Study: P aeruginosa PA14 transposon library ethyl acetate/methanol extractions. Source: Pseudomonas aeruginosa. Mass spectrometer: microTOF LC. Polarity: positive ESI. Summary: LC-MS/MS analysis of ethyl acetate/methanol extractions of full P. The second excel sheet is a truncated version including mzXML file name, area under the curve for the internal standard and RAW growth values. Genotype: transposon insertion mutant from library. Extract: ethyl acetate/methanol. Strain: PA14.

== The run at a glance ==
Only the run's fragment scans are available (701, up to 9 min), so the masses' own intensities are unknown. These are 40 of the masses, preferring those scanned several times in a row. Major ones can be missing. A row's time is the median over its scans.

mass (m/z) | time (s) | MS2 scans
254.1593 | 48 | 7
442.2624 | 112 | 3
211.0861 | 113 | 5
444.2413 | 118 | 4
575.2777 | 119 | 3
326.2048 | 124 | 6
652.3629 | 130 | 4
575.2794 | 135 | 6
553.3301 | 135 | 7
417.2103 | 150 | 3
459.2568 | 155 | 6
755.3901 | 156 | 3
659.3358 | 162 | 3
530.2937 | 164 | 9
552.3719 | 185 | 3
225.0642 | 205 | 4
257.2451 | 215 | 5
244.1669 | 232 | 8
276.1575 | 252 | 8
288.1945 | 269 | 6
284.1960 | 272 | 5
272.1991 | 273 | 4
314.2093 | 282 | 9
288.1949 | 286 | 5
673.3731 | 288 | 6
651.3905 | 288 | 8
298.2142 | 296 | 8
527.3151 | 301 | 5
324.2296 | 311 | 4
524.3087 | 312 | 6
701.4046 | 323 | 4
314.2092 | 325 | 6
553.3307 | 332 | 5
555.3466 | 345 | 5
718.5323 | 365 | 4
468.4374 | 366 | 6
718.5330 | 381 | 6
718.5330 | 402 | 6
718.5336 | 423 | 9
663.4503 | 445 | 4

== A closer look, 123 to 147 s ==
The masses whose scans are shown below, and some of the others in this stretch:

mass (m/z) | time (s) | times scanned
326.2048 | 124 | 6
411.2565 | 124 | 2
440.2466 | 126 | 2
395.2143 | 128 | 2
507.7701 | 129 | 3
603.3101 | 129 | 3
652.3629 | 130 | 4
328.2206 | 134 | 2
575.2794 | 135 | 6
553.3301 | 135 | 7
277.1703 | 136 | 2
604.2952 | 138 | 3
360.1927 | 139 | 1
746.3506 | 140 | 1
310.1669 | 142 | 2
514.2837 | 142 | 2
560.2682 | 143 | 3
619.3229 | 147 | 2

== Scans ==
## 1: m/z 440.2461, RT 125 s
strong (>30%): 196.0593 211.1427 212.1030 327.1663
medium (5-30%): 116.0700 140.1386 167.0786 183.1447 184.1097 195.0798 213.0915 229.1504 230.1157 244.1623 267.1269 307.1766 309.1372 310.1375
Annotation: Best ion formula, uncertain: C26H34NO5+. Possibly formed in the source. (p = 0.73).
Peaks: 116.0700 C5H10NO2+ | 195.0798 C14H11O+ | 196.0593 C9H10NO4+ | 213.0915 C14H13O2+ | 230.1157 C14H16NO2+

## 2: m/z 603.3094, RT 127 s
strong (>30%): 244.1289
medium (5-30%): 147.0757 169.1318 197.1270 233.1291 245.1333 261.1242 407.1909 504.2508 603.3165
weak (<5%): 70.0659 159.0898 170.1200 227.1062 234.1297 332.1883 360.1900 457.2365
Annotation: Likely CC(C)C(N)C(=O)N1CCCC1C(=O)NC(Cc1ccc(O)cc1)C(=O)N1CCCC1C(=O)NC(CCC(N)=O)C(=O)O or a close isomer (C29H42N6O8, [M+H]+). (p = 0.75).
Peaks: 147.0757 C5H11N2O3+ | 233.1291 C13H17N2O2+ | 244.1289 C10H18N3O4+ | 504.2508 C24H34N5O7+ (loss of C5H9NO) | 603.3165 C29H43N6O8+ precursor

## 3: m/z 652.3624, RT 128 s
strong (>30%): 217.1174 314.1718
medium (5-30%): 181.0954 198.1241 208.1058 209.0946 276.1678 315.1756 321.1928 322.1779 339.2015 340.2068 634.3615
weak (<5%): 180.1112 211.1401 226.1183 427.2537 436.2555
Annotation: Likely formula C30H49N7O9 ([M+H]+, ion C30H50N7O9+). (p = 0.89). Likely class: Polypeptides.
Peaks: 198.1241 C9H16N3O2+ | 211.1401 C6H19N4O4+ | 226.1183 C10H16N3O3+ | 634.3615 C30H48N7O8+ (loss of H2O)
Possible structures for C30H49N7O9 [M+H]+ (probability): CC(C)CC(NC(=O)C1CCCN1C(=O)C(N)CCC(N)=O)C(=O)N1CCCC1C(=O)N1CCCC1C(=O)NC(C(=O)O)C(C)O (in silico), p=13% | other, p=87%

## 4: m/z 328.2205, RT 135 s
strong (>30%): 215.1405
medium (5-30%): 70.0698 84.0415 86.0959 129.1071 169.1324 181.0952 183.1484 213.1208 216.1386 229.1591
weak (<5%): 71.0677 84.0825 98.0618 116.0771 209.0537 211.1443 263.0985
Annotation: Likely formula C16H29N3O4 ([M+H]+, ion C16H30N3O4+). (p = 0.94).
Peaks: 86.0959 C5H12N+ | 169.1324 C9H17N2O+ (loss of C7H13NO3) | 181.0952 C9H13N2O2+ (loss of C7H17NO2) | 183.1484 C10H19N2O+ (loss of C6H11NO3) | 211.1443 C11H19N2O2+ (loss of C5H11NO2) | 213.1208 C10H17N2O3+ (loss of C6H13NO) | 216.1386 C14H18NO+
Possible structures for C16H29N3O4 [M+H]+ (probability): Ile-Pro-Val, CCC(C)C(N)C(=O)N1CCCC1C(=O)NC(C(=O)O)C(C)C, p=29% | Leu-Pro-Val, CC(C)CC(N)C(=O)N1CCCC1C(=O)NC(C(=O)O)C(C)C, p=10% | CCC(C)C(NC(=O)C1CCCN1C(=O)C(N)C(C)C)C(=O)O, p=3% | other, p=58%

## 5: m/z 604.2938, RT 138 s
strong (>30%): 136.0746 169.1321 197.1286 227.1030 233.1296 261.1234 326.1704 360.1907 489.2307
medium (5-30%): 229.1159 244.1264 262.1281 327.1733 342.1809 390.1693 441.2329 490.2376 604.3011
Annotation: Likely beta-casochemotide-1, CC(C)C(NC(=O)C1CCCN1C(=O)C(N)Cc1ccc(O)cc1)C(=O)NC(CCC(=O)O)C(=O)N1CCCC1C(=O)O or a close isomer (C29H41N5O9, [M+H]+). (p = 0.73). Likely class: Polypeptides.
Peaks: 136.0746 C8H10NO+ | 197.1286 C10H17N2O2+ | 227.1030 C10H15N2O4+ | 233.1296 C13H17N2O2+ | 261.1234 C14H17N2O3+ | 390.1693 C19H24N3O6+ | 489.2307 C24H33N4O7+ (loss of C5H9NO2) | 604.3011 C29H42N5O9+ precursor

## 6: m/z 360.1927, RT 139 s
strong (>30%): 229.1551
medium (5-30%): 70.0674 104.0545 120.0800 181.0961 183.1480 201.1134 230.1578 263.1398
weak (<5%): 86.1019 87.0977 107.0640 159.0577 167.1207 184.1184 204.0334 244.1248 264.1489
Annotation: Likely formula C16H29N3O4S ([M+H]+, ion C16H30N3O4S+). (p = 0.85).
Peaks: 104.0545 C4H10NS+ | 120.0800 C8H10N+ | 181.0961 C9H13N2O2+ (loss of C7H17NO2S) | 183.1480 C10H19N2O+ (loss of C6H11NO3S) | 201.1134 C10H17O4+ (loss of C6H13N3S) | 229.1551 C11H21N2O3+ (loss of C5H9NOS)
Possible structures for C16H29N3O4S [M+H]+ (probability): Met-Pro-Ile, CCC(C)C(NC(=O)C1CCCN1C(=O)C(N)CCSC)C(=O)O, p=26% | Met-Pro-Leu, CSCCC(N)C(=O)N1CCCC1C(=O)NC(CC(C)C)C(=O)O, p=21% | other, p=53%

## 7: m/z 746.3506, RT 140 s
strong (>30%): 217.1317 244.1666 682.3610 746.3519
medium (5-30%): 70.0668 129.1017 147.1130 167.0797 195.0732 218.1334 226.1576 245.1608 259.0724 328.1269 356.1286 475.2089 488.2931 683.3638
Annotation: Likely formula C35H51N7O9S ([M+H]+, ion C35H52N7O9S+). (p = 0.82). Likely class: Polypeptides.
Peaks: 70.0668 C4H8N+ | 129.1017 C6H13N2O+ | 147.1130 C6H15N2O2+ | 195.0732 C4H11N4O5+ | 244.1666 C11H22N3O3+ | 245.1608 C10H21N4O3+ | 746.3519 C35H52N7O9S+ precursor
Possible structures for C35H51N7O9S [M+H]+ (probability): CS(=O)CCC(NC(=O)C1CCC(=O)N1)C(=O)N1CCCC1C(=O)NC(Cc1ccccc1)C(=O)N1CCCC1C(=O)NC(CCCCN)C(=O)O (in silico), p=19% | other, p=81%

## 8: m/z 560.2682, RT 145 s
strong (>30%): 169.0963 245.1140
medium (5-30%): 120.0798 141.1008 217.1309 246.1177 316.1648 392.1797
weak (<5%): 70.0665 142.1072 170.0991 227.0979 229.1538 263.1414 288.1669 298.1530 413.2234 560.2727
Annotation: Likely CC(N)C(=O)N1CCCC1C(=O)NC(Cc1ccccc1)C(=O)N1CCCC1C(=O)NC(CCC(=O)O)C(=O)O or a close isomer (C27H37N5O8, [M+H]+). (p = 0.77). Likely class: Polypeptides.
Peaks: 70.0665 C4H8N+ | 120.0798 C8H10N+ | 142.1072 C5H12N5+ | 169.0963 C8H13N2O2+ | 227.0979 C5H15N4O6+ | 229.1538 C11H21N2O3+ | 245.1140 C10H17N2O5+ | 560.2727 C27H38N5O8+ precursor

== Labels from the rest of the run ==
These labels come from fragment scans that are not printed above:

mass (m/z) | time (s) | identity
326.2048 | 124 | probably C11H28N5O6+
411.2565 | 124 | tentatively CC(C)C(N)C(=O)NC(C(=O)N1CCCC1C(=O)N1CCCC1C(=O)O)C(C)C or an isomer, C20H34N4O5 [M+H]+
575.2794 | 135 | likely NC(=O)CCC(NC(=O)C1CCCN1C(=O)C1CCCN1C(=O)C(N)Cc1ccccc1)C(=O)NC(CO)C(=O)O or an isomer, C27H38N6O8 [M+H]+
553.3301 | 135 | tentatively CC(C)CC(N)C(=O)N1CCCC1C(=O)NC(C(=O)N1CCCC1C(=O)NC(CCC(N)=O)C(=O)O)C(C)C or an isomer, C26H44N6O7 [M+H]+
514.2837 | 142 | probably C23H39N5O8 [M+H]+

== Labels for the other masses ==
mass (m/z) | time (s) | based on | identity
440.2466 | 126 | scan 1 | tentatively C26H34NO5+
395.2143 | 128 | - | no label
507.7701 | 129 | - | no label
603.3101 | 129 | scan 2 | likely CC(C)C(N)C(=O)N1CCCC1C(=O)NC(Cc1ccc(O)cc1)C(=O)N1CCCC1C(=O)NC(CCC(N)=O)C(=O)O or an isomer, C29H42N6O8 [M+H]+
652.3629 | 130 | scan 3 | probably C30H49N7O9 [M+H]+
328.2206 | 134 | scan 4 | probably C16H29N3O4 [M+H]+
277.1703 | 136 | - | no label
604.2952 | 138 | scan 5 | likely beta-casochemotide-1 or an isomer, C29H41N5O9 [M+H]+
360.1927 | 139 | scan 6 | probably C16H29N3O4S [M+H]+
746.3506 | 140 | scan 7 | probably C35H51N7O9S [M+H]+
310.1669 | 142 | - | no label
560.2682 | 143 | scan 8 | likely CC(N)C(=O)N1CCCC1C(=O)NC(Cc1ccccc1)C(=O)N1CCCC1C(=O)NC(CCC(=O)O)C(=O)O or an isomer, C27H37N5O8 [M+H]+
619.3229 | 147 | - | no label